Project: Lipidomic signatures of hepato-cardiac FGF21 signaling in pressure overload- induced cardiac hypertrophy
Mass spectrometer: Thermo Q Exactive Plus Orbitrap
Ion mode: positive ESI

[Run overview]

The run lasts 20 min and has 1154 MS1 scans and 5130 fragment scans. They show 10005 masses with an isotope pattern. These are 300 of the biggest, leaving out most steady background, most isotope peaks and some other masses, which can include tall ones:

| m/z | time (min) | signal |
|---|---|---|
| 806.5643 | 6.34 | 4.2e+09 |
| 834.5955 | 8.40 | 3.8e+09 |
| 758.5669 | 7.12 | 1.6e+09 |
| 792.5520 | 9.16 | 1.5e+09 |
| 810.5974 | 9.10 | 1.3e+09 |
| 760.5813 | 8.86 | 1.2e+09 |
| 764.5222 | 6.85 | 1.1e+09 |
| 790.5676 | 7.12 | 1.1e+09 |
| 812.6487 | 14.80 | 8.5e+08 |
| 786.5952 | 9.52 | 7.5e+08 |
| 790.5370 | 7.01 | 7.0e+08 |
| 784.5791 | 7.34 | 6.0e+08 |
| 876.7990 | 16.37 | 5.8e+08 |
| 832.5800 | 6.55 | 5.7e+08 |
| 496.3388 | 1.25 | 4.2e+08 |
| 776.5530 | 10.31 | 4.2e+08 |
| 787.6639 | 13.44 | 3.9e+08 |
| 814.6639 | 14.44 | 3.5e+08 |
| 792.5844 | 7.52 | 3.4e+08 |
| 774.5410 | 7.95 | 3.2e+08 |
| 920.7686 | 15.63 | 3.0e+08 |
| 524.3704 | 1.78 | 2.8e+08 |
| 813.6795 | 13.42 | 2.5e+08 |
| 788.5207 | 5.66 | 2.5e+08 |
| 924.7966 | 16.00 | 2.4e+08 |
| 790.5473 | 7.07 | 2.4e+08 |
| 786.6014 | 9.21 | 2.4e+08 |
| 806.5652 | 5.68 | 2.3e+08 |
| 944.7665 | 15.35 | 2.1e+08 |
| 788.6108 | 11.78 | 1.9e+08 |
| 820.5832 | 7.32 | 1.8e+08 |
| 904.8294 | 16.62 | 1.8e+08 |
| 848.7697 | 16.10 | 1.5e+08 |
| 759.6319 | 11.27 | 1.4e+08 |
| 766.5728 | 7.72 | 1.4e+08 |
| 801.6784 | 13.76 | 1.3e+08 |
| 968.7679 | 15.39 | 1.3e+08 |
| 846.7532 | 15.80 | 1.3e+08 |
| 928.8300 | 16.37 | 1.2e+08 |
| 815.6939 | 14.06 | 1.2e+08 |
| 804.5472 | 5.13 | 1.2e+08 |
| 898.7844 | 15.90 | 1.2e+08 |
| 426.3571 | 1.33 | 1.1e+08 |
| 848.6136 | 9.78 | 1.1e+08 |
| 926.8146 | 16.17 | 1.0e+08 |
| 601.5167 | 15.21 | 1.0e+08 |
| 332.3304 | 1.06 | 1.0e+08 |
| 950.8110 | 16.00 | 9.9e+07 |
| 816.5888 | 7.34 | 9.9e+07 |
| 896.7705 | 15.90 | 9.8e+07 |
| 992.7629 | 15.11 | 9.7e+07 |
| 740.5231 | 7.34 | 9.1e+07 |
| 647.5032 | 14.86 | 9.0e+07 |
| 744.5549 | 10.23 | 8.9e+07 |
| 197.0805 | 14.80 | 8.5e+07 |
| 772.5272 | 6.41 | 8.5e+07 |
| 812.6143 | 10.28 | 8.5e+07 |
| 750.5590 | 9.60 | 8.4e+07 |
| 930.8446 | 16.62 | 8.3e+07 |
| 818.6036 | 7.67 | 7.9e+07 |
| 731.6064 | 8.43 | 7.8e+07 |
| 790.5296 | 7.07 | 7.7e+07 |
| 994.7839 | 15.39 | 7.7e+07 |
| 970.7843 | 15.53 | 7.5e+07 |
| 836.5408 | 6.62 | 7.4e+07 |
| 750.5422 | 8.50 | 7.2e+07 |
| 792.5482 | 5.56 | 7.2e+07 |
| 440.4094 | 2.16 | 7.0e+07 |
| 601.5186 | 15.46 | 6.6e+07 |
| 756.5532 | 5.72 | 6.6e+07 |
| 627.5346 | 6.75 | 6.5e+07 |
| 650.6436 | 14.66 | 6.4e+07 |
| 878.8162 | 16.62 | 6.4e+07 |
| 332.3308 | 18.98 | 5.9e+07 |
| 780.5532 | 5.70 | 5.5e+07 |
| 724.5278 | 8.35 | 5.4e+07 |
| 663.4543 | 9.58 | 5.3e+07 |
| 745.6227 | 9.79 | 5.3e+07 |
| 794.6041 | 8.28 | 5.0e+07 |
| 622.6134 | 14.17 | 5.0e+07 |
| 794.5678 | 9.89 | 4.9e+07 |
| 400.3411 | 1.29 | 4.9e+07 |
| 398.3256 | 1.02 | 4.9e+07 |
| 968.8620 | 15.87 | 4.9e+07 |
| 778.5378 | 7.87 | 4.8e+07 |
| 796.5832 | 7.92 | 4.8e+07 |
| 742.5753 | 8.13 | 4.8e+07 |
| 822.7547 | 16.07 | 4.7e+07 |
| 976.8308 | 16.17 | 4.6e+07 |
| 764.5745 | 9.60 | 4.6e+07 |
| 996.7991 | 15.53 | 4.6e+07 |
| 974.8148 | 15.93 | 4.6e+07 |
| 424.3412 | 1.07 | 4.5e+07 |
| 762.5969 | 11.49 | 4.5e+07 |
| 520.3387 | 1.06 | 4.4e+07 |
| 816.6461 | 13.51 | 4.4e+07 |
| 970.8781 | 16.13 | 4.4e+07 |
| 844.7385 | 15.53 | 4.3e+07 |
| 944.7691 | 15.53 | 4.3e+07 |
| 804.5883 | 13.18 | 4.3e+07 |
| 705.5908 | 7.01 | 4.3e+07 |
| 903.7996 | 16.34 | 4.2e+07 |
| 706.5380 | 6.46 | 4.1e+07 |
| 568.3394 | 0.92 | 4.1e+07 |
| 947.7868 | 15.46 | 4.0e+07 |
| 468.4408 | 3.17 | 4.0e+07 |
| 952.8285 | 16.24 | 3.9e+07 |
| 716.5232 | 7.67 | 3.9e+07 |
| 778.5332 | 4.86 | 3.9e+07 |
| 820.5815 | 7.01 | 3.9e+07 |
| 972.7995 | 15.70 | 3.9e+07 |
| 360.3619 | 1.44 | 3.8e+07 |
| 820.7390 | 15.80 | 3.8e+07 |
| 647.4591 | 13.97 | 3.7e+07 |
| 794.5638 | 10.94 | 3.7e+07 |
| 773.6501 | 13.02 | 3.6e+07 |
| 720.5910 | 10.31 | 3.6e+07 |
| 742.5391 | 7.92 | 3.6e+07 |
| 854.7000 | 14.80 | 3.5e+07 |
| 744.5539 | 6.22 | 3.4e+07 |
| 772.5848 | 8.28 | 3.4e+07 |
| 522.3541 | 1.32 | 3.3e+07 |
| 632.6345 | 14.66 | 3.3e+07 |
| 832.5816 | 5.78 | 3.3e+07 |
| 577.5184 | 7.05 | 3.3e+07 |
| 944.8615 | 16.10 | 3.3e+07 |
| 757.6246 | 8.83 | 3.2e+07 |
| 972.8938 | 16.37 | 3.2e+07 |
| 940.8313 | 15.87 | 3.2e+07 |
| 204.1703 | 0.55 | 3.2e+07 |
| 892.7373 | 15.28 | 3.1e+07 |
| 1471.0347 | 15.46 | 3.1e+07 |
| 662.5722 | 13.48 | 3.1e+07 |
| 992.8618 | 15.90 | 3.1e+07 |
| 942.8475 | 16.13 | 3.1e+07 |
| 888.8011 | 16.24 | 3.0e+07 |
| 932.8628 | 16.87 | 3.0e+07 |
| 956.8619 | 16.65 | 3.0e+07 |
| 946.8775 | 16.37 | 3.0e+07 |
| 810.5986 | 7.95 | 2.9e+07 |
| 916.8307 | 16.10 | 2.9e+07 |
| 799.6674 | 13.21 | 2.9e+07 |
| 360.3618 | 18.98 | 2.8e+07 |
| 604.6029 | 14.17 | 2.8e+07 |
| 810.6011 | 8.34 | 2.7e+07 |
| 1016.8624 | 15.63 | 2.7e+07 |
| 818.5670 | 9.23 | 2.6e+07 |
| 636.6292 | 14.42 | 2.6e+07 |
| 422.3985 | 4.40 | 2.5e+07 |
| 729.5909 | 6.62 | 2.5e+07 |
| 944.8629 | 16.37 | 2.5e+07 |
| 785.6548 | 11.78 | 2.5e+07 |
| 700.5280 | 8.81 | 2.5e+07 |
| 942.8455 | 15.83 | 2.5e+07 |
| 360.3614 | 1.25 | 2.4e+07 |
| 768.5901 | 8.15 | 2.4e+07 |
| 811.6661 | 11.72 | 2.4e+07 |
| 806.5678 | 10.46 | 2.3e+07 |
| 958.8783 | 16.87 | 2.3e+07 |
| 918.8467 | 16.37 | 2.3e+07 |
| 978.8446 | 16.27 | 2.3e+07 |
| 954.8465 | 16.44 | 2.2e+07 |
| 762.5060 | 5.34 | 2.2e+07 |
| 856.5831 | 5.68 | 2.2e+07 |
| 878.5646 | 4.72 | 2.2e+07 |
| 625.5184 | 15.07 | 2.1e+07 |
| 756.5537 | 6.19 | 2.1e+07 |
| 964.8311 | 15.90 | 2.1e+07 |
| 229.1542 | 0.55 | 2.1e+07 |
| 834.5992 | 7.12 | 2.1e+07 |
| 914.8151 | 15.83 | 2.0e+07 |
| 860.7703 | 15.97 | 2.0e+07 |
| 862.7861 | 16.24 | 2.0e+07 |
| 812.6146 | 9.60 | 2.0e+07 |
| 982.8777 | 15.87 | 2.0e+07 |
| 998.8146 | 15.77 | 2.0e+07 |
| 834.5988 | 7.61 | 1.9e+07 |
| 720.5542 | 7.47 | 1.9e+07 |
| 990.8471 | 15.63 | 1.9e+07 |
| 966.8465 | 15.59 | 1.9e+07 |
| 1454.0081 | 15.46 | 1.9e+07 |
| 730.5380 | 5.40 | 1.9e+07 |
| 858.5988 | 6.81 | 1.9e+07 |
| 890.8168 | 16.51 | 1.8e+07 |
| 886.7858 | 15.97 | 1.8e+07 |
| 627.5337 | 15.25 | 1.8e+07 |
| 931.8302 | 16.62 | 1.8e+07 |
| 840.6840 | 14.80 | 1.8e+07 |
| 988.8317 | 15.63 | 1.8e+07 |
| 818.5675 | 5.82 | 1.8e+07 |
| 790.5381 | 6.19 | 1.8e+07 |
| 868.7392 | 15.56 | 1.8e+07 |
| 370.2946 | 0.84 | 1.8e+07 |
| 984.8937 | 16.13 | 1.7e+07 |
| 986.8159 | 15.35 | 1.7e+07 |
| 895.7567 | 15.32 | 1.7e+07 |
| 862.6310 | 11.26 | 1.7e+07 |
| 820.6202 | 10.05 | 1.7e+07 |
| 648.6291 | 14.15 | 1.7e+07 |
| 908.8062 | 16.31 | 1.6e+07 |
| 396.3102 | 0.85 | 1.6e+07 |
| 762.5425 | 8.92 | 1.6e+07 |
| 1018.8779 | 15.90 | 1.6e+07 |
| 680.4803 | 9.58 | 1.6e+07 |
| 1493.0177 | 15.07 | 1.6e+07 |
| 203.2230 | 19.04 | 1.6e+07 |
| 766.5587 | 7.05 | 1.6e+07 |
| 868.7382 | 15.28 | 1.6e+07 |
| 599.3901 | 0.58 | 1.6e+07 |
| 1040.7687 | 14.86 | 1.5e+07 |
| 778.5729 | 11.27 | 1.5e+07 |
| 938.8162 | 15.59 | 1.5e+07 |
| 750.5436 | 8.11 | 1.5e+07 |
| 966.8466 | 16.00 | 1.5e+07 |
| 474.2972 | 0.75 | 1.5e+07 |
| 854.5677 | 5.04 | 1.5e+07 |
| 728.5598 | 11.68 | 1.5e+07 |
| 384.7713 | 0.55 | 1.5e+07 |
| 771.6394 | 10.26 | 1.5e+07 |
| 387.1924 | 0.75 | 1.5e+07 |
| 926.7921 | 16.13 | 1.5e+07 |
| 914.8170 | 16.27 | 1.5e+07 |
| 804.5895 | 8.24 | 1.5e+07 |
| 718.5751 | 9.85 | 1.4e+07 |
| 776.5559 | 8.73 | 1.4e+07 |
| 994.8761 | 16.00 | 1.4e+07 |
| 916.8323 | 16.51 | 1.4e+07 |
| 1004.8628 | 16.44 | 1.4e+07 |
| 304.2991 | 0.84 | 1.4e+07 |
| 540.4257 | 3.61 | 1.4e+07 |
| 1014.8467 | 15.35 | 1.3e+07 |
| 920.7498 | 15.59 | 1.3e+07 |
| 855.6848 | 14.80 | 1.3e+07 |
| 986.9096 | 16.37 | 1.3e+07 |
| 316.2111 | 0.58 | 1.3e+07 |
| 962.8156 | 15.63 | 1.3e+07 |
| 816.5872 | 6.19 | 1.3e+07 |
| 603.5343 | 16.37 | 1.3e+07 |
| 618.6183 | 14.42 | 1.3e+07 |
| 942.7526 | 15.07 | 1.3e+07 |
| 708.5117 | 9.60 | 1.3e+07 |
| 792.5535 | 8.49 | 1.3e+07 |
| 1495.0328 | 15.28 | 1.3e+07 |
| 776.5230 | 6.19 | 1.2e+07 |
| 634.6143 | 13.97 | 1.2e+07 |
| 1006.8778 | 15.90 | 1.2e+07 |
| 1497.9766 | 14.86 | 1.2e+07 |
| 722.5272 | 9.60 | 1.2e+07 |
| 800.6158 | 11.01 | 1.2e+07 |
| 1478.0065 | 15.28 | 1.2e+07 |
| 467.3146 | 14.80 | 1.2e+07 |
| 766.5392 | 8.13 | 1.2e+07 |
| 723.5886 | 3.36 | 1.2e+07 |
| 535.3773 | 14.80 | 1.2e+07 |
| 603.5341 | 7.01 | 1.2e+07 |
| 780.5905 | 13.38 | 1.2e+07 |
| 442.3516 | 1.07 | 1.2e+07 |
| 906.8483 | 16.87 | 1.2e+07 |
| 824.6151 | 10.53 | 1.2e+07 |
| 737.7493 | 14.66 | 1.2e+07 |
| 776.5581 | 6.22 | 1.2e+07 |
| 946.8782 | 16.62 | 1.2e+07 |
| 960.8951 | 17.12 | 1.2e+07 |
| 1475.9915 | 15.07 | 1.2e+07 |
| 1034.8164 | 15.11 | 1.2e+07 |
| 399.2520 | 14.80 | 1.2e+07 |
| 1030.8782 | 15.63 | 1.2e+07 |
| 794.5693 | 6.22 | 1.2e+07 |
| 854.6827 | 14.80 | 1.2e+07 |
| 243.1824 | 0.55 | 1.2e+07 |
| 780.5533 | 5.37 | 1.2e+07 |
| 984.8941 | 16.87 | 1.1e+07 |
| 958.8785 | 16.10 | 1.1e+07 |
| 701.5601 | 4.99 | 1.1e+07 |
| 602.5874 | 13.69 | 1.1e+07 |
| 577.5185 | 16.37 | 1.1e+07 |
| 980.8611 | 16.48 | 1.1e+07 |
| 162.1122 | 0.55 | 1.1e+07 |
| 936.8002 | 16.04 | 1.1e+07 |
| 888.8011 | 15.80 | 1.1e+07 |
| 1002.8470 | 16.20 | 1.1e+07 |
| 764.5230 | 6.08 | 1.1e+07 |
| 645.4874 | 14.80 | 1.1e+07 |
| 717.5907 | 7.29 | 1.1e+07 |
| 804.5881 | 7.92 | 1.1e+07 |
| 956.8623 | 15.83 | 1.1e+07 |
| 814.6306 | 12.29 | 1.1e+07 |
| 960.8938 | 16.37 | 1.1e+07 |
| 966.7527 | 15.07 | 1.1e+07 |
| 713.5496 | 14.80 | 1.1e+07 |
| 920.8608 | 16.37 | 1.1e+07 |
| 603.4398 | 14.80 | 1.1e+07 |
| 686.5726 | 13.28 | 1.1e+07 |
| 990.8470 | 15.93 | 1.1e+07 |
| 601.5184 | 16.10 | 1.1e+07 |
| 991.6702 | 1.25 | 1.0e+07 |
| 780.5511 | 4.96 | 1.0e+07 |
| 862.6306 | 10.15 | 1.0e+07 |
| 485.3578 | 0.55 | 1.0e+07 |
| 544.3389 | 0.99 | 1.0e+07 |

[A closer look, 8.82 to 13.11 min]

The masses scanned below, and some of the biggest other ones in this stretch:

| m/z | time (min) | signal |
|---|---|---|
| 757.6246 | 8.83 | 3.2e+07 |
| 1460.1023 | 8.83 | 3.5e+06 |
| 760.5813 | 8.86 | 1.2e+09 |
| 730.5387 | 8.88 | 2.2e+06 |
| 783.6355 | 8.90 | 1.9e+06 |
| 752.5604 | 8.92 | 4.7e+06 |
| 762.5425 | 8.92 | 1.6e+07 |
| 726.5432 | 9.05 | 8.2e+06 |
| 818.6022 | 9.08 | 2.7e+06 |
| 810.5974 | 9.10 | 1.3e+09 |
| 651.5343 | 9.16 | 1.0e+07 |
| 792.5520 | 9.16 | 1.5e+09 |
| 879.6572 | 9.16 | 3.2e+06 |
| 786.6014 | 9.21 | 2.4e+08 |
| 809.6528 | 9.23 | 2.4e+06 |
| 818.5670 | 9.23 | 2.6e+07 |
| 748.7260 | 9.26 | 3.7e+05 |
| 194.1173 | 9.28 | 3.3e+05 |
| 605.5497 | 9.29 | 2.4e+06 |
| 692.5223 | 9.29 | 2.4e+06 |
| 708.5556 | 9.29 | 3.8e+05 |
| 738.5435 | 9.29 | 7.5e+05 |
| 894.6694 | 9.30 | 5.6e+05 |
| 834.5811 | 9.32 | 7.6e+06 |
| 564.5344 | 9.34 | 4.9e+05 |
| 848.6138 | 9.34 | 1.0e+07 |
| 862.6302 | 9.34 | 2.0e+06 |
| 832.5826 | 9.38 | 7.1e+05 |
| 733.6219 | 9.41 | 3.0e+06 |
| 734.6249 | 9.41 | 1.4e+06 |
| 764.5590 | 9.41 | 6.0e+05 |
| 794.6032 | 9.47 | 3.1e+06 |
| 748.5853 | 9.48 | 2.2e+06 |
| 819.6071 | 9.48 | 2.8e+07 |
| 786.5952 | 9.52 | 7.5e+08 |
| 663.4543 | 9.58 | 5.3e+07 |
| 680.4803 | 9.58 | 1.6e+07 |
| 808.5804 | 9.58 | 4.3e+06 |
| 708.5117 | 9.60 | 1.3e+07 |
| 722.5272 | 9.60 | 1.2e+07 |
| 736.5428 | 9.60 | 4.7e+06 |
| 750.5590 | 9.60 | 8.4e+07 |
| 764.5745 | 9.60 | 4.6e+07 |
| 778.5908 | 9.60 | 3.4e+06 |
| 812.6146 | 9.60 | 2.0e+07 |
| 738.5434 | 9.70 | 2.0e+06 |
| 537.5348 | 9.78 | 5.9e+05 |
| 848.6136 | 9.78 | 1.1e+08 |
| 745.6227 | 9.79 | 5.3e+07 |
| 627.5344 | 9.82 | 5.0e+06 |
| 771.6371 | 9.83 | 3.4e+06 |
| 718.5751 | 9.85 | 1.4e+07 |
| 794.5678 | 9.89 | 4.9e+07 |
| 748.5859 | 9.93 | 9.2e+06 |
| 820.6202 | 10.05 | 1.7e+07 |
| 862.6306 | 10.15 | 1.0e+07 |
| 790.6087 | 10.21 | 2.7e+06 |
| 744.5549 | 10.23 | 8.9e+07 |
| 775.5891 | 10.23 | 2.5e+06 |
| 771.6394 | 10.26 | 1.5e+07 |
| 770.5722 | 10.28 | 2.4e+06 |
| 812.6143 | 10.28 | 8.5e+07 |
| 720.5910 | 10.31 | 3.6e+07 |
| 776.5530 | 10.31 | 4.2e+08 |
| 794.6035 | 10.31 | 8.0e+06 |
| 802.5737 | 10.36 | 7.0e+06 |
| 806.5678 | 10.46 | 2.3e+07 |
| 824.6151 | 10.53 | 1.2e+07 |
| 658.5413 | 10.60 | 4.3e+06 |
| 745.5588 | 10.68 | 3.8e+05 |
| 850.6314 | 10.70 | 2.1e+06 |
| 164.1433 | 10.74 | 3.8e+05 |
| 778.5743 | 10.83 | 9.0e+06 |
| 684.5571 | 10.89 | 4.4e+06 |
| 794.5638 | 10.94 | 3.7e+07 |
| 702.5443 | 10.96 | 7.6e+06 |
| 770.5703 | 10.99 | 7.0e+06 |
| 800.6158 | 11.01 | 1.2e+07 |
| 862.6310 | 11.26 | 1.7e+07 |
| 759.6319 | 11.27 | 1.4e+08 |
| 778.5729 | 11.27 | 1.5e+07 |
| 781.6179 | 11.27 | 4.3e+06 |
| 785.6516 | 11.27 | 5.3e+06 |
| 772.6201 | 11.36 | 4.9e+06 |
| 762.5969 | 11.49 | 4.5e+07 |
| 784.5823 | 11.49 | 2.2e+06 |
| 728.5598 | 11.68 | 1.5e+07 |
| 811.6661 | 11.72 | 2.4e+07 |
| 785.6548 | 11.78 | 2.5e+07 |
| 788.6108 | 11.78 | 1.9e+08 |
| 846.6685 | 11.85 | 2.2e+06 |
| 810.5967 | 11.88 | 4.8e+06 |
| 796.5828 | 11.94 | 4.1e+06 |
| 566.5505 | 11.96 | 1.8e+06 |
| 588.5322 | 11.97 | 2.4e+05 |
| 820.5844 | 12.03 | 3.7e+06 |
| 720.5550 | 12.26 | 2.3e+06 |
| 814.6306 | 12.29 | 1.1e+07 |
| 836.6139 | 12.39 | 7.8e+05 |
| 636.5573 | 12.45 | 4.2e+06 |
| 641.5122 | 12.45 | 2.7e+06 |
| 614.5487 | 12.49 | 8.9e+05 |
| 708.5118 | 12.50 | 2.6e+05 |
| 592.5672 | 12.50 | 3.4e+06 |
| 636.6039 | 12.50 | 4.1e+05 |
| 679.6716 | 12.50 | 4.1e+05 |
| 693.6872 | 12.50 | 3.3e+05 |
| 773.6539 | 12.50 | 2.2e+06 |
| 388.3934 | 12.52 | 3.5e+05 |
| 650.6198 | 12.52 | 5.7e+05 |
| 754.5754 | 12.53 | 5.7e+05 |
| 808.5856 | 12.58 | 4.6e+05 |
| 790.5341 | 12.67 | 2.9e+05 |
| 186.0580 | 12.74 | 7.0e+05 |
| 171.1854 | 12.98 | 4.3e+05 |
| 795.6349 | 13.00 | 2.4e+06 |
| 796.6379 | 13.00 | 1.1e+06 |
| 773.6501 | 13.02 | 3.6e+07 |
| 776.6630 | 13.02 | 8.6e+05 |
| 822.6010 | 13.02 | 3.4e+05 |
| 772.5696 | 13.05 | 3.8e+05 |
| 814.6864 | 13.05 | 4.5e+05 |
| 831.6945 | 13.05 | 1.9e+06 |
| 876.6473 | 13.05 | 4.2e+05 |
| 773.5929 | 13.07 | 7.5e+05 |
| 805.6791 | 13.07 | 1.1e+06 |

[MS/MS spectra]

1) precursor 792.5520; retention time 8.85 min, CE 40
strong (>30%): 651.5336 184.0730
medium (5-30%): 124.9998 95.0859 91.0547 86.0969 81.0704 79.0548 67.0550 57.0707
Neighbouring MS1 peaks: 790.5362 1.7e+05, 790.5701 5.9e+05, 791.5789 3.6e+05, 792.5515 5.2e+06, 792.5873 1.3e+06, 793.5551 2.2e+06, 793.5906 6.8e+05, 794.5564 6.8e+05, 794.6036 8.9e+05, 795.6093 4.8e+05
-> Ion formula probably C45H79NO8P+. Estimated probability 0.85. Likely class: Glycerophospholipids.
Peak formulas, by exact mass: 57.0707 = C4H9+; 67.0550 = C5H7+; 79.0548 = C6H7+; 81.0704 = C6H9+; 86.0969 = C5H12N+; 91.0547 = C7H7+; 95.0859 = C7H11+; 124.9998 = C2H6O4P+; 184.0730 = C5H15NO4P+

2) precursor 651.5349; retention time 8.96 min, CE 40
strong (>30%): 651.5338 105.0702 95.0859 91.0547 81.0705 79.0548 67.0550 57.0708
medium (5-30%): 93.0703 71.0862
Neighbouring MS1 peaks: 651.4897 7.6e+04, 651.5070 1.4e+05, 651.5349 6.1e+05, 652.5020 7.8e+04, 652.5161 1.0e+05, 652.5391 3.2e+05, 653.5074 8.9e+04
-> Ion formula probably C43H71O4+.
Peak formulas, by exact mass: 57.0708 = C4H9+; 67.0550 = C5H7+; 71.0862 = C5H11+; 79.0548 = C6H7+; 81.0705 = C6H9+; 91.0547 = C7H7+; 93.0703 = C7H9+; 95.0859 = C7H11+; 105.0702 = C8H9+; 651.5338 = C43H71O4+ (precursor)

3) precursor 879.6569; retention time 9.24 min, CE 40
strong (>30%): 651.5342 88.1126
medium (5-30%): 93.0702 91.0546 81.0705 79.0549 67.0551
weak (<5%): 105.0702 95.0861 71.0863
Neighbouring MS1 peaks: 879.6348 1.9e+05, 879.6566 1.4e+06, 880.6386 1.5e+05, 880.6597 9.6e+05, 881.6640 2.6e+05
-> Small ions: 93.0702 C7H9+, 91.0546 C7H7+, 88.1126 C5H14N+, 81.0705 C6H9+, 79.0549 C6H7+, 67.0551 C5H7+.

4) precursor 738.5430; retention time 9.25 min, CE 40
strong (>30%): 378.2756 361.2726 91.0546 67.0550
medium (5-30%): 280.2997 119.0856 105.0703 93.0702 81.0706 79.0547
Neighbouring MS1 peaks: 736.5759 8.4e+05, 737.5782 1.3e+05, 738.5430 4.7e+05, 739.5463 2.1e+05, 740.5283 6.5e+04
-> The ion is C42H77NO7P+. Estimated probability 1.00. Likely class: Glycerophospholipids.
Peak formulas, by exact mass: 67.0550 = C5H7+; 79.0547 = C6H7+; 81.0706 = C6H9+; 91.0546 = C7H7+; 93.0702 = C7H9+; 105.0703 = C8H9+; 119.0856 = C9H11+; 280.2997 = C19H38N+; 378.2756 = C23H38O4+•

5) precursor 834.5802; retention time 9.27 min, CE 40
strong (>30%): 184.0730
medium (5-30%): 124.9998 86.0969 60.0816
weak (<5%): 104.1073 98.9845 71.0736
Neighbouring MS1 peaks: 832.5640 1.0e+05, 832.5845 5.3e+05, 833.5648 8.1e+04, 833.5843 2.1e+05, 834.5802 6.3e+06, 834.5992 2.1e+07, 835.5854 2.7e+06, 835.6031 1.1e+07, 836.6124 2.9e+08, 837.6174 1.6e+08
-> Tentatively the lipid PC 36:2;O3 (C44H84NO11P, [M+H]+). Estimated probability 0.53. The spectrum may be mixed.
Peak formulas, by exact mass: 60.0816 = C3H10N+; 86.0969 = C5H12N+; 124.9998 = C2H6O4P+; 184.0730 = C5H15NO4P+

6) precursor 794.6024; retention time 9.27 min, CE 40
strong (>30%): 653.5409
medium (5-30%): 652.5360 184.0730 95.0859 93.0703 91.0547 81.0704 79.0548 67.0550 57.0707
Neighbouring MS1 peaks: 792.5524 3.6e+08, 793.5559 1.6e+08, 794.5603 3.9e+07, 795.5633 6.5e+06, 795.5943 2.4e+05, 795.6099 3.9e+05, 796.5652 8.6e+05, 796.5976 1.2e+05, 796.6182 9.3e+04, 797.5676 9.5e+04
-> Probably PC O-38:5, C46H84NO7P, as [M+H]+. This scan alone may not settle the call. Estimated probability 0.88. The spectrum may be mixed.
Peak formulas, by exact mass: 57.0707 = C4H9+; 67.0550 = C5H7+; 79.0548 = C6H7+; 81.0704 = C6H9+; 91.0547 = C7H7+; 93.0703 = C7H9+; 95.0859 = C7H11+; 184.0730 = C5H15NO4P+

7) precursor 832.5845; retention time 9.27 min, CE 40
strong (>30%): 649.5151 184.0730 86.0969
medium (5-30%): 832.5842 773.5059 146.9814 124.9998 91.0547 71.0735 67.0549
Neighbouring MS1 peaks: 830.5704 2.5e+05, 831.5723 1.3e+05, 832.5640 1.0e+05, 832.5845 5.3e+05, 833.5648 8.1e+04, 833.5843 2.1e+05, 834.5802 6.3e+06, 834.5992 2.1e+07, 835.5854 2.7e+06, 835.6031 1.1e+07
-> Ion formula probably C46H84NNaO8P+. Estimated probability 0.57. Likely class: Glycerophospholipids.
Peak formulas, by exact mass: 67.0549 = C5H7+; 86.0969 = C5H12N+; 91.0547 = C7H7+; 146.9814 = C2H5NaO4P+; 832.5842 = C46H84NNaO8P+ (precursor)

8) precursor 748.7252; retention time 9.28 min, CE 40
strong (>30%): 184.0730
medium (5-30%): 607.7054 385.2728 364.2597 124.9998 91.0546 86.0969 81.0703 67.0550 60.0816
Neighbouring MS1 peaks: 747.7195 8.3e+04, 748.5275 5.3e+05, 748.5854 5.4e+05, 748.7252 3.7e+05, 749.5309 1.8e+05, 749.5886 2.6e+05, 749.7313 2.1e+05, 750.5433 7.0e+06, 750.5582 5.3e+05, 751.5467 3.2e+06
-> Small ions: 91.0546 C7H7+, 86.0969 C5H12N+, 81.0703 C6H9+, 67.0550 C5H7+, 60.0816 C3H10N+. The spectrum may be mixed.

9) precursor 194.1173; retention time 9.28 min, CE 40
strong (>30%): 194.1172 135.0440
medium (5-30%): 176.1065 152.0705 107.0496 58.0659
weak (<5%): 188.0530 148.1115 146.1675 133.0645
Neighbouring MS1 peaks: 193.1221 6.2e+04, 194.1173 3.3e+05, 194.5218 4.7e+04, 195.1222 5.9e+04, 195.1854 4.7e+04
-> Tentatively (4-carboxyphenyl)methyl-trimethylazanium, C[N+](C)(C)Cc1ccc(C(=O)O)cc1 (C11H16NO2, [M]+). Estimated probability 0.56.
Peak formulas, by exact mass: 58.0659 = C3H8N+; 107.0496 = C7H7O+ loss of C4H9NO; 133.0645 = C9H9O+ loss of C2H7NO; 135.0440 = C8H7O2+ loss of C3H9N; 152.0705 = C8H10NO2+ loss of C3H6; 194.1172 = C11H16NO2+ (precursor)
Structure candidates for C11H16NO2 [M]+, most likely first: 0.56 (4-carboxyphenyl)methyl-trimethylazanium, C[N+](C)(C)Cc1ccc(C(=O)O)cc1; 0.06 (3-carboxyphenyl)methyl-trimethylazanium, C[N+](C)(C)Cc1cccc(C(=O)O)c1; 0.38 not listed

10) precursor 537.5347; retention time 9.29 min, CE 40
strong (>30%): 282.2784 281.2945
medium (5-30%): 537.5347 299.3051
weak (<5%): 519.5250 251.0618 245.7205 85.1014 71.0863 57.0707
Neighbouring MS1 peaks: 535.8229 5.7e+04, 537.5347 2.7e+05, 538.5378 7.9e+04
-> [M+H]+ of C34H68N2O2; a weak lead is N-[2-(hexadecanoylamino)ethyl]hexadecanamide, CCCCCCCCCCCCCCCC(=O)NCCNC(=O)CCCCCCCCCCCCCCC or something close to it. Estimated probability 0.51. Likely class: Fatty Acyls.
Peak formulas, by exact mass: 57.0707 = C4H9+; 281.2945 = C18H37N2+; 282.2784 = C18H36NO+; 299.3051 = C18H39N2O+; 537.5347 = C34H69N2O2+ (precursor)
Structure candidates for C34H68N2O2 [M+H]+, most likely first: 0.47 N-[2-(hexadecanoylamino)ethyl]hexadecanamide, CCCCCCCCCCCCCCCC(=O)NCCNC(=O)CCCCCCCCCCCCCCC; 0.04 2-hexyl-N-[2-(2-hexyldecanoylamino)ethyl]decanamide, CCCCCCCCC(CCCCCC)C(=O)NCCNC(=O)C(CCCCCC)CCCCCCCC; 0.49 not listed

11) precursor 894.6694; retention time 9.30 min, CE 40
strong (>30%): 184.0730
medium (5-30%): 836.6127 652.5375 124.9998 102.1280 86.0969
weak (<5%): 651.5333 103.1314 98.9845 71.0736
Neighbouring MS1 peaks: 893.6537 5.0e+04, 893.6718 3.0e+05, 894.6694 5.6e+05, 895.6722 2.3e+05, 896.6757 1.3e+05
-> Small ions: 102.1280 C6H16N+, 86.0969 C5H12N+.

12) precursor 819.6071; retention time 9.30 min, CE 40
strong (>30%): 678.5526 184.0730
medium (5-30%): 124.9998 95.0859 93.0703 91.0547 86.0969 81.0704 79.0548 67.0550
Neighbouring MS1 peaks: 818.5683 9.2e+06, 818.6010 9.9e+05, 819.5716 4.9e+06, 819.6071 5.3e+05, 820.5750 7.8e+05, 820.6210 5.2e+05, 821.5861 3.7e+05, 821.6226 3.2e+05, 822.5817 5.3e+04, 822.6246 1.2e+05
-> Probably PC O-40:7, C48H84NO7P, as [M+H]+. What was isolated is the M+1 isotope of that ion. Estimated probability 0.78. The spectrum may be mixed.

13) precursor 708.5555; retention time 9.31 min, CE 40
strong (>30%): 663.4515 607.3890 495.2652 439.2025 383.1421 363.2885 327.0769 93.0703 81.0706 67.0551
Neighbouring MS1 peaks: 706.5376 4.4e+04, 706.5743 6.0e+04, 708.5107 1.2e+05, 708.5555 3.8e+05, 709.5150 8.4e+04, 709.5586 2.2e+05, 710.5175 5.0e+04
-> Ion formula probably C45H74NO5+.
Peak formulas, by exact mass: 67.0551 = C5H7+; 81.0706 = C6H9+; 93.0703 = C7H9+; 363.2885 = C23H39O3+

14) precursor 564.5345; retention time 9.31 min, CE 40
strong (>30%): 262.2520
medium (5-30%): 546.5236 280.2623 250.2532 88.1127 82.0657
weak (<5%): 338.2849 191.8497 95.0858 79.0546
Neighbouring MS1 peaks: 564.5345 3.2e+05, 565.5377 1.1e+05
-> The ion is C36H70NO3+.

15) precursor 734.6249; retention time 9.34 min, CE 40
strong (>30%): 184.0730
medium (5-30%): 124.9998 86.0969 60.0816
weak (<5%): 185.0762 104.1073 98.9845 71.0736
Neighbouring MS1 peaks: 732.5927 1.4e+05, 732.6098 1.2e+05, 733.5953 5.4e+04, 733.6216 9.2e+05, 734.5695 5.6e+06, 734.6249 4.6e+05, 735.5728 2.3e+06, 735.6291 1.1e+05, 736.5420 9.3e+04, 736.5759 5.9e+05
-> [M+H]+ of SM 36:0;O2, C41H85N2O6P. What was isolated is the M+1 isotope of that ion. Estimated probability 0.93. The spectrum may be mixed.

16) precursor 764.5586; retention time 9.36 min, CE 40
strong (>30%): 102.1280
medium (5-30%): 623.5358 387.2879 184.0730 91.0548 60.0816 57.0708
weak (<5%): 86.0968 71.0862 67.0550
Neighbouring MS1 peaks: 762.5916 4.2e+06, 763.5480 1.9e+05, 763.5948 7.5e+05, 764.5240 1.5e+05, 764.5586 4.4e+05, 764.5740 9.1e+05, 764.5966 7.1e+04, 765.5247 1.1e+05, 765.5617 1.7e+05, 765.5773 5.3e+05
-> Small ions: 102.1280 C6H16N+, 91.0548 C7H7+, 60.0816 C3H10N+, 57.0708 C4H9+. The spectrum may be mixed.

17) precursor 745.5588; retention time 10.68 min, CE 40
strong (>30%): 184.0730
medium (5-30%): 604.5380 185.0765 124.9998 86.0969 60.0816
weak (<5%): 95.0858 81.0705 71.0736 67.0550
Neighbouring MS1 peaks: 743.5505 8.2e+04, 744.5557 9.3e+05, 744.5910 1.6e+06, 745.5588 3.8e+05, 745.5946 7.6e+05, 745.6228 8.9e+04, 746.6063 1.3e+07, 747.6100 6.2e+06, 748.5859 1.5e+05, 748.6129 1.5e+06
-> Small ions: 86.0969 C5H12N+, 60.0816 C3H10N+. The spectrum may be mixed.

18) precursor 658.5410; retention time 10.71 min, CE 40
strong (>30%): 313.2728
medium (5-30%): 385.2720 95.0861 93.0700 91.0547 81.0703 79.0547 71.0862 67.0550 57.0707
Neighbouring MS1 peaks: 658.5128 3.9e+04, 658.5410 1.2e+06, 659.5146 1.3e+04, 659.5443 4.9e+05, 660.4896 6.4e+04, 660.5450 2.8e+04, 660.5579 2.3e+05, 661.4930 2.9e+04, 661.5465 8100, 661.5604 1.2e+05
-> The ion is C41H72NO5+. Estimated probability 1.00. Likely class: Glycerolipids.
Peak formulas, by exact mass: 57.0707 = C4H9+; 67.0550 = C5H7+; 71.0862 = C5H11+; 79.0547 = C6H7+; 81.0703 = C6H9+; 91.0547 = C7H7+; 93.0700 = C7H9+; 95.0861 = C7H11+

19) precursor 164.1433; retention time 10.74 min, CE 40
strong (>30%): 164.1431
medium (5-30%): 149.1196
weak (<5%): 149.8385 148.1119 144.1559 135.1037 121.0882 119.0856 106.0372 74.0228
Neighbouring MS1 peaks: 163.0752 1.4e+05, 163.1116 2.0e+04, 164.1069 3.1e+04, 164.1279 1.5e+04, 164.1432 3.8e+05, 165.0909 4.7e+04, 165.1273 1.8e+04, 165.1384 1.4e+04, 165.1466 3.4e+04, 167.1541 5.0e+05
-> Ion formula probably C11H18N+. Another ion of the same compound would help confirm this. Estimated probability 0.88.
Peak formulas, by exact mass: 119.0856 = C9H11+ loss of C2H7N; 121.0882 = C8H11N+•; 135.1037 = C9H13N+•; 148.1119 = C10H14N+ loss of CH4; 149.1196 = C10H15N+•; 164.1431 = C11H18N+ (precursor)

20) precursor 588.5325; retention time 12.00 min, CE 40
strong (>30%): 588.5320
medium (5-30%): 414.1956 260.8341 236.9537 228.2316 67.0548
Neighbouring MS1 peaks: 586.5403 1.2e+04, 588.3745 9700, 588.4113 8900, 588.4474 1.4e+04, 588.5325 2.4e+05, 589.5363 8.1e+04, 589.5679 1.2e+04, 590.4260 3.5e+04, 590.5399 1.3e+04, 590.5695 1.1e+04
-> The ion is C36H71NNaO3+. Another ion of the same compound would help confirm this.

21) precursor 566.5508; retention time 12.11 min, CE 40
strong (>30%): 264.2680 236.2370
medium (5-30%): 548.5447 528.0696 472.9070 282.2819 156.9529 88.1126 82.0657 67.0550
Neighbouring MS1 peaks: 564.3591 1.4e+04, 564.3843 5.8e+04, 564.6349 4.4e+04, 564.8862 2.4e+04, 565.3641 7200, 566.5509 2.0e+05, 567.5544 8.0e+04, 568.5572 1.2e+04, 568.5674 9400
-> Lipid: Cer 36:1;O2 (C36H71NO3, [M+H]+).
Peak formulas, by exact mass: 67.0550 = C5H7+; 82.0657 = C5H8N+; 88.1126 = C5H14N+; 236.2370 = C16H30N+; 264.2680 = C18H34N+; 548.5447 = C36H70NO2+ loss of H2O

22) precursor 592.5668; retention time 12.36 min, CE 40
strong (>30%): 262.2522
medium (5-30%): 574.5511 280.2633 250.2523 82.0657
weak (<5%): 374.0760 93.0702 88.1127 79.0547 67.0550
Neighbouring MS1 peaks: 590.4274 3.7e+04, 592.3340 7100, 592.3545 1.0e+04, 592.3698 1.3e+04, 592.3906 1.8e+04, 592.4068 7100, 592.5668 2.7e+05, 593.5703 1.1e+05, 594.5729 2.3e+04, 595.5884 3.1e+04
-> Tentatively the lipid Cer 38:2;O2 (C38H73NO3, [M+H]+). Estimated probability 0.62.
Peak formulas, by exact mass: 67.0550 = C5H7+; 79.0547 = C6H7+; 82.0657 = C5H8N+; 88.1127 = C5H14N+; 250.2523 = C17H32N+; 262.2522 = C18H32N+; 280.2633 = C18H34NO+

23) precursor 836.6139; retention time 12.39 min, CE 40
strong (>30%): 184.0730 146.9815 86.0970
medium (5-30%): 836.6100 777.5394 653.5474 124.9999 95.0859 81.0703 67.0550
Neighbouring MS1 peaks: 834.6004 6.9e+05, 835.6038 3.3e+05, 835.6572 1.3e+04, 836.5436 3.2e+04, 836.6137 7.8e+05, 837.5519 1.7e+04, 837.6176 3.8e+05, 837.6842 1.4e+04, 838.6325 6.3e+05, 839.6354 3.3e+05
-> Ion formula probably C46H88NNaO8P+. Estimated probability 0.88. Likely class: Glycerophospholipids. Another ion of the same compound would help confirm this.
Peak formulas, by exact mass: 67.0550 = C5H7+; 81.0703 = C6H9+; 86.0970 = C5H12N+; 95.0859 = C7H11+; 146.9815 = C2H5NaO4P+; 777.5394 = C43H79NaO8P+ loss of C3H9N; 836.6100 = C46H88NNaO8P+ (precursor)

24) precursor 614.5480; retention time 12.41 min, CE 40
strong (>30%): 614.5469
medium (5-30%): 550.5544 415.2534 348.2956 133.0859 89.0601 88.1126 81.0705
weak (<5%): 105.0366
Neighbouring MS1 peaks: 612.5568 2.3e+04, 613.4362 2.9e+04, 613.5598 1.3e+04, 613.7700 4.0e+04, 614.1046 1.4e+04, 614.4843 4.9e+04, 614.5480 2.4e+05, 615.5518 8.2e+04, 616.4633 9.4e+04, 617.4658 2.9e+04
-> Appears at about the same time as scan 22, and together they fit one molecule, C38H73NO3, as [M+H]+ there and [M+Na]+ here. Tentatively the lipid Cer 38:2;O2 (C38H73NO3, [M+Na]+). Another ion of the same compound would help confirm this. Estimated probability 0.58.
Peak formulas, by exact mass: 81.0705 = C6H9+; 88.1126 = C5H14N+; 550.5544 = C36H72NO2+ loss of C2HNaO; 614.5469 = C38H73NNaO3+ (precursor)

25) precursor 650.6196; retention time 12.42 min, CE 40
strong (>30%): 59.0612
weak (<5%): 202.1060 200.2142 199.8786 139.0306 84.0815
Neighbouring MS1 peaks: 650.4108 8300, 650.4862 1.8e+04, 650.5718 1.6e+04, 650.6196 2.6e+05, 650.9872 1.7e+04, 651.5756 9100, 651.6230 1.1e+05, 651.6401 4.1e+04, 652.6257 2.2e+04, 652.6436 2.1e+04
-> Small ions: 59.0612 C2H7N2+. Candidate ion formulas, none certain: C40H80N3O3+, score 0.16.

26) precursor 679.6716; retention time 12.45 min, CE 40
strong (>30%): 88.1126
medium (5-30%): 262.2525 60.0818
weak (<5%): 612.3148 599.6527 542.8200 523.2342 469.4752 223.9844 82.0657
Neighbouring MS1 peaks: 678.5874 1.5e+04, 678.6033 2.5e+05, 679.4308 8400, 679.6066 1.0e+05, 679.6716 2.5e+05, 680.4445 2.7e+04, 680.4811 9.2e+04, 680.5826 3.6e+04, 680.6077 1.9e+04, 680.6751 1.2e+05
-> Candidate ion formulas, none certain: C43H87N2O3+, score 0.51. The first would be C43H86N2O3 as [M+H]+. Under C43H87N2O3+: fragments: 262.2525 C18H32N+, 88.1126 C5H14N+, 60.0818 C3H10N+.

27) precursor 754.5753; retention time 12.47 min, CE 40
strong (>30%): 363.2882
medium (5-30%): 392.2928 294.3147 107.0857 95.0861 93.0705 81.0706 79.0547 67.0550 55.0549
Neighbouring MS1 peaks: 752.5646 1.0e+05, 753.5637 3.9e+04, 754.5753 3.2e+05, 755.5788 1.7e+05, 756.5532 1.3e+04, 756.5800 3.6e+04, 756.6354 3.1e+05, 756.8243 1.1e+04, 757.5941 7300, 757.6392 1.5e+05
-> The ion is C43H81NO7P+. Estimated probability 0.99. Likely class: Glycerophospholipids.
Peak formulas, by exact mass: 55.0549 = C4H7+; 67.0550 = C5H7+; 79.0547 = C6H7+; 81.0706 = C6H9+; 93.0705 = C7H9+; 95.0861 = C7H11+; 107.0857 = C8H11+; 294.3147 = C20H40N+; 392.2928 = C20H43NO4P+

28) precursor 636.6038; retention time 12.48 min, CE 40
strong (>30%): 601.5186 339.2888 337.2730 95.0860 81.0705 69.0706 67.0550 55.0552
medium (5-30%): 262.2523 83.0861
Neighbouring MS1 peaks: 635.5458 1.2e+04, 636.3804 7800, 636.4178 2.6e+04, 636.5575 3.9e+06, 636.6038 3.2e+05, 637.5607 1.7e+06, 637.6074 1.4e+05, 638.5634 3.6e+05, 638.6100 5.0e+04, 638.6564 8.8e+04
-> Small ions: 95.0860 C7H11+, 83.0861 C6H11+, 81.0705 C6H9+, 69.0706 C5H9+, 67.0550 C5H7+, 55.0552 C4H7+. Candidate ion formulas, none certain: C39H78N3O3+, score 0.48. The spectrum may be mixed.

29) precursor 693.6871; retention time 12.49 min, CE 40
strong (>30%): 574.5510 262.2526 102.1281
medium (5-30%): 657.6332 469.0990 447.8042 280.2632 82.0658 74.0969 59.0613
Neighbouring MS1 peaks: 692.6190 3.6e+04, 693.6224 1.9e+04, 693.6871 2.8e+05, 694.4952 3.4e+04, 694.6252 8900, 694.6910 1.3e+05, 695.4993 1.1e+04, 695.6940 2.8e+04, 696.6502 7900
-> Small ions: 102.1281 C6H16N+, 82.0658 C5H8N+, 74.0969 C4H12N+, 59.0613 C2H7N2+.

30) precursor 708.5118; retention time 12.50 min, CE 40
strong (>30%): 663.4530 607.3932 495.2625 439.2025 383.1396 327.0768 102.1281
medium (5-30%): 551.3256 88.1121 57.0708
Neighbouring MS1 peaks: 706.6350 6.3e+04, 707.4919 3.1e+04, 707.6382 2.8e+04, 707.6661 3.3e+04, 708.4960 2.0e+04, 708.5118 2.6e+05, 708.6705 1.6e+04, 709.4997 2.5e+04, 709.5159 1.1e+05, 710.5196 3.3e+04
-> Small ions: 102.1281 C6H16N+, 88.1121 C5H14N+, 57.0708 C4H9+.

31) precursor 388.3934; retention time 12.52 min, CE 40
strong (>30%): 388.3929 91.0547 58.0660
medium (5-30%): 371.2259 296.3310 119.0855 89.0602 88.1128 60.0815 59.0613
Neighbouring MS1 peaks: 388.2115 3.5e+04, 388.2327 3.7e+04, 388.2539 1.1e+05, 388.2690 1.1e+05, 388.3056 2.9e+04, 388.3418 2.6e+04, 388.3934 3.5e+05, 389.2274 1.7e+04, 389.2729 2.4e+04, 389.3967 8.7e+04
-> [M]+ of C27H50N; probably N-Benzyldimethylstearyl ammonium, CCCCCCCCCCCCCCCCCC[N+](C)(C)Cc1ccccc1 or a near isomer. Estimated probability 0.80. Likely class: Benzene and substituted derivatives. The spectrum may be mixed.
Peak formulas, by exact mass: 58.0660 = C3H8N+; 60.0815 = C3H10N+; 88.1128 = C5H14N+; 91.0547 = C7H7+; 119.0855 = C9H11+; 296.3310 = C20H42N+ loss of C7H8; 388.3929 = C27H50N+ (precursor)

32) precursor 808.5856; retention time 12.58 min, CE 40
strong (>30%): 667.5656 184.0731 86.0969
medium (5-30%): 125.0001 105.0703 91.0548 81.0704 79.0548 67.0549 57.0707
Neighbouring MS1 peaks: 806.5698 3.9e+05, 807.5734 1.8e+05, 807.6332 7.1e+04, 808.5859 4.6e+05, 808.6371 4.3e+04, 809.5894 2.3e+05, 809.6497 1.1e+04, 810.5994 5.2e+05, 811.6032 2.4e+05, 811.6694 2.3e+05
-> The ion is C46H83NO8P+. Estimated probability 0.98. Likely class: Glycerophospholipids.
Peak formulas, by exact mass: 57.0707 = C4H9+; 67.0549 = C5H7+; 79.0548 = C6H7+; 81.0704 = C6H9+; 86.0969 = C5H12N+; 91.0548 = C7H7+; 105.0703 = C8H9+; 125.0001 = C2H6O4P+; 184.0731 = C5H15NO4P+

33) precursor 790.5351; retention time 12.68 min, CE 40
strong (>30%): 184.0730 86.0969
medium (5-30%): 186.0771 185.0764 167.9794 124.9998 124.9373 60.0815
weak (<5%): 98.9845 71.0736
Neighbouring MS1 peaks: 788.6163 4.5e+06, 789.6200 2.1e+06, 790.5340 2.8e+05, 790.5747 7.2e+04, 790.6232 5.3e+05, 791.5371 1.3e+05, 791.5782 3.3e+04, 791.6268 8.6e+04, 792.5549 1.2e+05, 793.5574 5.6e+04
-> Small ions: 86.0969 C5H12N+, 60.0815 C3H10N+. The spectrum may be mixed.

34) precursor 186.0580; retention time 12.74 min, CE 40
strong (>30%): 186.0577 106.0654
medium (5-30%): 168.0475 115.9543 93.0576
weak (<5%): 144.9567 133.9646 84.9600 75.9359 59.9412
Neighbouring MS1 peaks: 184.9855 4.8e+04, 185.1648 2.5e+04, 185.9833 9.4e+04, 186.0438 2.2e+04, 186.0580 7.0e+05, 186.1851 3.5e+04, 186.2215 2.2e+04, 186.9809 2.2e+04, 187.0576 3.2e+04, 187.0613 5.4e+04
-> Ion formula probably C8H12NO2S+. This spectrum alone may not be enough to confirm it. Estimated probability 0.61.
Peak formulas, by exact mass: 93.0576 = C6H7N+•; 106.0654 = C7H8N+ loss of CH4O2S; 168.0475 = C8H10NOS+ loss of H2O; 186.0577 = C8H12NO2S+ (precursor)

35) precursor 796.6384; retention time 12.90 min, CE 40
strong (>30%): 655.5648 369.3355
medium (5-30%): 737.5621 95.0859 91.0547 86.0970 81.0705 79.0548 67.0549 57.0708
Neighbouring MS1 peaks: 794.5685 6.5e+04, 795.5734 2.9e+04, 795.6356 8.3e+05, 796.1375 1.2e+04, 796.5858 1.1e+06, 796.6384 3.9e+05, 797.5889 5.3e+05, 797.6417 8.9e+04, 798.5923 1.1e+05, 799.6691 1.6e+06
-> The ion is C44H89N2NaO6P+. What was isolated is the M+1 isotope of that ion. Estimated probability 0.93. The spectrum may be mixed.

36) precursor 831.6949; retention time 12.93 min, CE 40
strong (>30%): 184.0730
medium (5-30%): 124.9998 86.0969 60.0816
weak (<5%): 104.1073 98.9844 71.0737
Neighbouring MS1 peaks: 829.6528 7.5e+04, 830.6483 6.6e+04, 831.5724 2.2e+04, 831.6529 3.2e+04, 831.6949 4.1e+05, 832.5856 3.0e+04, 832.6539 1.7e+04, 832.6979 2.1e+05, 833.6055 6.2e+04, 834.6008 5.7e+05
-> Ion formula probably C47H96N2O7P+. Another ion of the same compound would help confirm this. Estimated probability 0.90.
Peak formulas, by exact mass: 60.0816 = C3H10N+; 86.0969 = C5H12N+; 98.9844 = H4O4P+; 124.9998 = C2H6O4P+; 184.0730 = C5H15NO4P+

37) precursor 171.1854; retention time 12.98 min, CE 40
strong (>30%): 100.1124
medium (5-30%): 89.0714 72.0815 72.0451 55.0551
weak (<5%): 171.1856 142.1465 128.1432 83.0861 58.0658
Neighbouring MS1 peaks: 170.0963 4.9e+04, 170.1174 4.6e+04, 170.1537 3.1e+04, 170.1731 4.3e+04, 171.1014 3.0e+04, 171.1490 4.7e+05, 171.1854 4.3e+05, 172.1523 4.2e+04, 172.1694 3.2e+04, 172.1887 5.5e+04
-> Ion C10H23N2+, likely [M+H]+ of C10H22N2; structure open. Estimated probability 0.89. The spectrum may be mixed.
Peak formulas, by exact mass: 55.0551 = C4H7+; 72.0815 = C4H10N+ loss of C6H13N; 100.1124 = C6H14N+ loss of C4H9N; 128.1432 = C8H18N+ loss of C2H5N; 171.1856 = C10H23N2+ (precursor)

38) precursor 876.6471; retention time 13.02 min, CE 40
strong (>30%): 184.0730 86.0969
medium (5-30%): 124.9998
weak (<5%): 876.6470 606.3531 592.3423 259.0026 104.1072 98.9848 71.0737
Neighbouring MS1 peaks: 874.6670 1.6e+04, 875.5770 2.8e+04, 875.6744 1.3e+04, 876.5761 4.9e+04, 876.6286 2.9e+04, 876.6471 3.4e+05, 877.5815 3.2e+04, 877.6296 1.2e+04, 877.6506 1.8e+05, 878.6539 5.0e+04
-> Ion formula probably C51H91NO8P+. Estimated probability 0.88. Likely class: Glycerophospholipids.
Peak formulas, by exact mass: 86.0969 = C5H12N+; 124.9998 = C2H6O4P+; 184.0730 = C5H15NO4P+; 592.3423 = C32H51NO7P+; 876.6470 = C51H91NO8P+ (precursor)

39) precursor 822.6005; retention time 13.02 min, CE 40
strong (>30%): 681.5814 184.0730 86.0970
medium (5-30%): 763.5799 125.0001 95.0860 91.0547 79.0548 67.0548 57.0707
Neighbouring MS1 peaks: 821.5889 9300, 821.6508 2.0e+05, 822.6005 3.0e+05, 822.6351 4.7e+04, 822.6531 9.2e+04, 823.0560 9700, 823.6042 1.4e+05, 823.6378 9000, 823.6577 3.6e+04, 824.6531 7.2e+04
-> Ion formula probably C47H85NO8P+. Estimated probability 0.86.
Peak formulas, by exact mass: 57.0707 = C4H9+; 67.0548 = C5H7+; 79.0548 = C6H7+; 86.0970 = C5H12N+; 91.0547 = C7H7+; 95.0860 = C7H11+; 125.0001 = C2H6O4P+; 184.0730 = C5H15NO4P+

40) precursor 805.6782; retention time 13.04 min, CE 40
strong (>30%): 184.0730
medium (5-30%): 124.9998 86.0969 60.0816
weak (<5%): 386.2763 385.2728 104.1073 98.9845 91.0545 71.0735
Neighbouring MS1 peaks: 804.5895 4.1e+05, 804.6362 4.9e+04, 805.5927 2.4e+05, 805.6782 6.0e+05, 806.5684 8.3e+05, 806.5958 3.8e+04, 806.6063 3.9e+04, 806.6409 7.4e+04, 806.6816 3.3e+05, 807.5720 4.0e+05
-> Ion formula probably C45H94N2O7P+. Estimated probability 0.74.
Peak formulas, by exact mass: 60.0816 = C3H10N+; 86.0969 = C5H12N+; 124.9998 = C2H6O4P+; 184.0730 = C5H15NO4P+

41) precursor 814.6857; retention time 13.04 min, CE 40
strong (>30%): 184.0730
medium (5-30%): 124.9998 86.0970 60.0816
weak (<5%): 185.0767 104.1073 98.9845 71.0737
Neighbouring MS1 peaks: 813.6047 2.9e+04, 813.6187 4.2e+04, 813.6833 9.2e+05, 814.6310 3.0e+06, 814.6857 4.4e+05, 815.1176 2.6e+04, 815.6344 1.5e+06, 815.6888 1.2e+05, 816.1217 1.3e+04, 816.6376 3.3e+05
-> [M+H]+ of SM 42:2;O2, C47H93N2O6P. What was isolated is the M+1 isotope of that ion. Estimated probability 0.93. The spectrum may be mixed.

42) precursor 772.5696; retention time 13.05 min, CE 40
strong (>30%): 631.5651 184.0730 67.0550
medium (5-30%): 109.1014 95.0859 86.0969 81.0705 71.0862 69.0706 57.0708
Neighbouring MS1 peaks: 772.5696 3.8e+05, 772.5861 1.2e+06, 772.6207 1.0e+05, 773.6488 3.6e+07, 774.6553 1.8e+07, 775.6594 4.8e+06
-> Small ions: 109.1014 C8H13+, 95.0859 C7H11+, 86.0969 C5H12N+, 81.0705 C6H9+, 71.0862 C5H11+, 69.0706 C5H9+, 67.0550 C5H7+, 57.0708 C4H9+. The spectrum may be mixed.

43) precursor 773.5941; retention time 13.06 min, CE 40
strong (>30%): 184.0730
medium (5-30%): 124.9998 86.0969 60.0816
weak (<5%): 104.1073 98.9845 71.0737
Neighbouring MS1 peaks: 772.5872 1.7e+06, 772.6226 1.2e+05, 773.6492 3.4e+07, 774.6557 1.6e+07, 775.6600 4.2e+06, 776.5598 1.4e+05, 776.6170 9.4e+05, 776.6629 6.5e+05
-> Small ions: 86.0969 C5H12N+, 60.0816 C3H10N+. The spectrum may be mixed.

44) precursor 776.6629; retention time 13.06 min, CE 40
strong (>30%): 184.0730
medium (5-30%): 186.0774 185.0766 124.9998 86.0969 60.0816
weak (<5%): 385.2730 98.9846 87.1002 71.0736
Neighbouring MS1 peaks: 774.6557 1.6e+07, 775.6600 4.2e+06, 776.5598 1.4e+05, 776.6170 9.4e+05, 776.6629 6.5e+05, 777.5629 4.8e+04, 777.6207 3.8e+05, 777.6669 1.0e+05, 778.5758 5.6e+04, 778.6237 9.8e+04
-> Tentatively the lipid SM 38:1;O2 (C43H87N2O6P, [M+NH4]+). Another ion of the same compound would help confirm this. Estimated probability 0.56. The spectrum may be mixed.
Peak formulas, by exact mass: 60.0816 = C3H10N+; 86.0969 = C5H12N+; 124.9998 = C2H6O4P+

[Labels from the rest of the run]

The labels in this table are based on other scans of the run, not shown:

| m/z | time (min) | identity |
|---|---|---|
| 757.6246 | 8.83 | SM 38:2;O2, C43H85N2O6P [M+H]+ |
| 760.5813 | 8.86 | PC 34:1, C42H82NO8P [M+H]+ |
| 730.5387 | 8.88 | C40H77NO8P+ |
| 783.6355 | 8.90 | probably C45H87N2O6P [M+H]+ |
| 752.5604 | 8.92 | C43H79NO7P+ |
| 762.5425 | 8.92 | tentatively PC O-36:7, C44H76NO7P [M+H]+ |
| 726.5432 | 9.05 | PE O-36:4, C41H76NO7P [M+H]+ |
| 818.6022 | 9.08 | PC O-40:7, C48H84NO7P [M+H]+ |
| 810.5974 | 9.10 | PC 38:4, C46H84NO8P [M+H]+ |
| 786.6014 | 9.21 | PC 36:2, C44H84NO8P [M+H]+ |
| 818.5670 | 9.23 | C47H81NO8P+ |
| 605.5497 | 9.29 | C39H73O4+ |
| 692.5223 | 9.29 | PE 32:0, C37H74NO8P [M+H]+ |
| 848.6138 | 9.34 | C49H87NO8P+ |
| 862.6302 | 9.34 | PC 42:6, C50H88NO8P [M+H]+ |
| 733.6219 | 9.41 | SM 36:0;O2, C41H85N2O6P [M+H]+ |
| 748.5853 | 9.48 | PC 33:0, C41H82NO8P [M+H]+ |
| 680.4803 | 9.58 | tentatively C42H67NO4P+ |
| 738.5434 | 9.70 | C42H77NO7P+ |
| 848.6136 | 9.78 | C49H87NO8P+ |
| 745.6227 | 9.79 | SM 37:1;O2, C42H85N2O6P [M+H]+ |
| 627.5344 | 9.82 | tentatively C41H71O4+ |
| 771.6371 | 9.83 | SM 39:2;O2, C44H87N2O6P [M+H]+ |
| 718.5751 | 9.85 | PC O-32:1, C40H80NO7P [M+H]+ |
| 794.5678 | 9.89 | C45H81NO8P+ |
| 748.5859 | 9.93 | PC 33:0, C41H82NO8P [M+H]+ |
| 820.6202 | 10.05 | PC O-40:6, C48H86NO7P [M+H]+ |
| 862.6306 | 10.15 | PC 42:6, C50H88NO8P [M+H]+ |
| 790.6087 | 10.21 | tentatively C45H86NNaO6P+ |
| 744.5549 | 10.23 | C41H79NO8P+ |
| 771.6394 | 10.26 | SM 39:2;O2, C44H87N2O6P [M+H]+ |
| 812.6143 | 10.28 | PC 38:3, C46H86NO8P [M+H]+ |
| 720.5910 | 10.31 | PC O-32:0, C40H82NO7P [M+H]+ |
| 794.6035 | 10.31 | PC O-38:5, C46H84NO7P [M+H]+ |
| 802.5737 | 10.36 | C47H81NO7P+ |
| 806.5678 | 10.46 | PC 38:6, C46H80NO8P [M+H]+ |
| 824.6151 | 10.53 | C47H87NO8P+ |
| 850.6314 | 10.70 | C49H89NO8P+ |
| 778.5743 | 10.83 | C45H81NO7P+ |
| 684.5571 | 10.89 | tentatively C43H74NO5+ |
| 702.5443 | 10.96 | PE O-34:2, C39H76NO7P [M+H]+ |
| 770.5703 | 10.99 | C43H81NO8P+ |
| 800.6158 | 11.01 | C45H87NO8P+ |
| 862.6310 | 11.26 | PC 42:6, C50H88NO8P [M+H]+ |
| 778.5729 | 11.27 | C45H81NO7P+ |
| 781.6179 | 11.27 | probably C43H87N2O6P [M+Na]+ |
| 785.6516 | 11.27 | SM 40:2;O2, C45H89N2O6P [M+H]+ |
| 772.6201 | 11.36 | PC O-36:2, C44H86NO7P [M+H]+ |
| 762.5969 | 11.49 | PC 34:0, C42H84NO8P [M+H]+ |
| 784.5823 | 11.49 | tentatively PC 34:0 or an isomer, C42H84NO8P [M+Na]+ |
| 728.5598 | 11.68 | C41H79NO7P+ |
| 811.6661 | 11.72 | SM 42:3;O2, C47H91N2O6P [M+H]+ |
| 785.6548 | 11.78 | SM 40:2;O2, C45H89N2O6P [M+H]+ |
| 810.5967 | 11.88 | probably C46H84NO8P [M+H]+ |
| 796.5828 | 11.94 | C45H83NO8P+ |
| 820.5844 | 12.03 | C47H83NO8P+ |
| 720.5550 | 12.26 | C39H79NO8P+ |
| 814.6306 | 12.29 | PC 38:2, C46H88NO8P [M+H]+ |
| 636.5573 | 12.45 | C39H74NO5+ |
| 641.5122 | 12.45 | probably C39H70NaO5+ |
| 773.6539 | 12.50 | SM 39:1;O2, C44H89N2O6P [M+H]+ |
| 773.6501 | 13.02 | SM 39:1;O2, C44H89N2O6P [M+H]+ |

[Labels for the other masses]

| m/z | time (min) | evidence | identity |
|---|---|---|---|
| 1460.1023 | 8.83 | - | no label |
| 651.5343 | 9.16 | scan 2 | tentatively C43H71O4+ |
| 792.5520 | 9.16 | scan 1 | tentatively C45H79NO8P+ |
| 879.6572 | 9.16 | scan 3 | no label |
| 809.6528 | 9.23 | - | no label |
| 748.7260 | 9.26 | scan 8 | no label |
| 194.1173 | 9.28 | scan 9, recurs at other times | tentatively (4-carboxyphenyl)methyl-trimethylazanium, C11H16NO2 [M]+, usually a lab contaminant (perhaps background, or a peak's tail) |
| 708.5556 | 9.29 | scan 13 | tentatively C45H74NO5+ |
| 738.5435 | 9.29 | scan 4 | C42H77NO7P+ |
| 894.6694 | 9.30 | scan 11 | no label |
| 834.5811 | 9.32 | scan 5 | tentatively PC 36:2;O3, C44H84NO11P [M+H]+ (the spectrum may be mixed) |
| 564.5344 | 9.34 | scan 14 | probably C36H70NO3+ |
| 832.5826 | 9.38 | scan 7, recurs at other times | tentatively C46H84NNaO8P+ (perhaps background, or a peak's tail) |
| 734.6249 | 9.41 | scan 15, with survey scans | probably an isotope peak of 733.6219 |
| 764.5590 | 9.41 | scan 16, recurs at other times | no label (perhaps background, or a peak's tail) |
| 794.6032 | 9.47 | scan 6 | likely PC O-38:5, C46H84NO7P [M+H]+ (the spectrum may be mixed) |
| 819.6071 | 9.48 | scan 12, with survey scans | probably an isotope peak of 818.6037 |
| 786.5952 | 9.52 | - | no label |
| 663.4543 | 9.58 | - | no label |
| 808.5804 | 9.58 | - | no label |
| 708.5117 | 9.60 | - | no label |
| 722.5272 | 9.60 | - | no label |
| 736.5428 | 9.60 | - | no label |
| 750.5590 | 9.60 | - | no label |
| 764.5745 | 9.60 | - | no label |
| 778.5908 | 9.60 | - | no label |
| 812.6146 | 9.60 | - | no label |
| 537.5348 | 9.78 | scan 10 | tentatively N-[2-(hexadecanoylamino)ethyl]hexadecanamide or an isomer, C34H68N2O2 [M+H]+, usually a lab contaminant |
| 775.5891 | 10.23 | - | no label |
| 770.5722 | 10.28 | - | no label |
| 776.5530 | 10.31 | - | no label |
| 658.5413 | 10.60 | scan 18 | C41H72NO5+ |
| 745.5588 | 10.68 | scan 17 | no label |
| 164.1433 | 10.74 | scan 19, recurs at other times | tentatively C11H18N+ (perhaps background, or a peak's tail) |
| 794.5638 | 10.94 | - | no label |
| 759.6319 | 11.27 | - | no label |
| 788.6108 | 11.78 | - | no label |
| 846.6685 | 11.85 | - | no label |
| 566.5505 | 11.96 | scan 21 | Cer 36:1;O2, C36H71NO3 [M+H]+ |
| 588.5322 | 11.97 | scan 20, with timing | probably [M+Na]+ of the molecule that gives 566.5505 (Cer 36:1;O2) |
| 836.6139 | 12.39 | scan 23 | tentatively C46H88NNaO8P+ |
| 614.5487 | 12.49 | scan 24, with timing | probably [M+Na]+ of the molecule that gives 592.5672 (tentatively Cer 38:2;O2) |
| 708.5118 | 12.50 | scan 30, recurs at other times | no label (perhaps background, or a peak's tail) |
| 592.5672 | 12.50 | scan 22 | tentatively Cer 38:2;O2, C38H73NO3 [M+H]+ |
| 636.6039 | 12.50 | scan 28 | no label |
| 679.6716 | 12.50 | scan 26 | no label |
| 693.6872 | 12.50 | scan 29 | no label |
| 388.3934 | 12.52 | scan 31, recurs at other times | likely N-Benzyldimethylstearyl ammonium or an isomer, C27H50N [M]+ (the spectrum may be mixed), usually a lab contaminant (perhaps background, or a peak's tail) |
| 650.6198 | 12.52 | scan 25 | no label |
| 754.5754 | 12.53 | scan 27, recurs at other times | C43H81NO7P+ (perhaps background, or a peak's tail) |
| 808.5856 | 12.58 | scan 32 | C46H83NO8P+ |
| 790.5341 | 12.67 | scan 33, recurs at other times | no label (perhaps background, or a peak's tail) |
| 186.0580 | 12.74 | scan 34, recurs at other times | tentatively C8H12NO2S+ (perhaps background, or a peak's tail) |
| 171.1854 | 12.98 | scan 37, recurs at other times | probably C10H22N2 [M+H]+ (the spectrum may be mixed) (perhaps background, or a peak's tail) |
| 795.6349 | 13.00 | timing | probably [M+Na]+ of the molecule that gives 773.6501 (SM 39:1;O2) |
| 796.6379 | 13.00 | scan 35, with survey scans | probably an isotope peak of 795.6349 |
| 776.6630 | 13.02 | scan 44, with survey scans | probably an isotope peak of 773.6501, and not the ion that its scan alone suggests |
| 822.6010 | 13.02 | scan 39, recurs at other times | tentatively C47H85NO8P+ (perhaps background, or a peak's tail) |
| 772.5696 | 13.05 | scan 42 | no label |
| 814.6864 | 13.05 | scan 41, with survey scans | probably an isotope peak of 813.6841 |
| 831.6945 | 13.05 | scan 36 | tentatively C47H96N2O7P+ |
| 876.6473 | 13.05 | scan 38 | tentatively C51H91NO8P+ |
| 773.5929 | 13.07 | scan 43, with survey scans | probably an isotope peak of 772.5867 |
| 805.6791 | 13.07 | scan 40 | tentatively C45H94N2O7P+ |

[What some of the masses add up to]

- At 11.96 min, 2 masses probably come from one molecule, Cer 36:1;O2 (C36H71NO3): 566.5505 [M+H]+ and 588.5322 [M+Na]+.
- At 12.50 min, 2 masses probably come from one molecule, tentatively Cer 38:2;O2 (C38H73NO3): 592.5672 [M+H]+ and 614.5487 [M+Na]+.
- At 13.02 min, 2 masses probably come from one molecule, SM 39:1;O2 (C44H89N2O6P): 773.6501 [M+H]+ and 795.6349 [M+Na]+.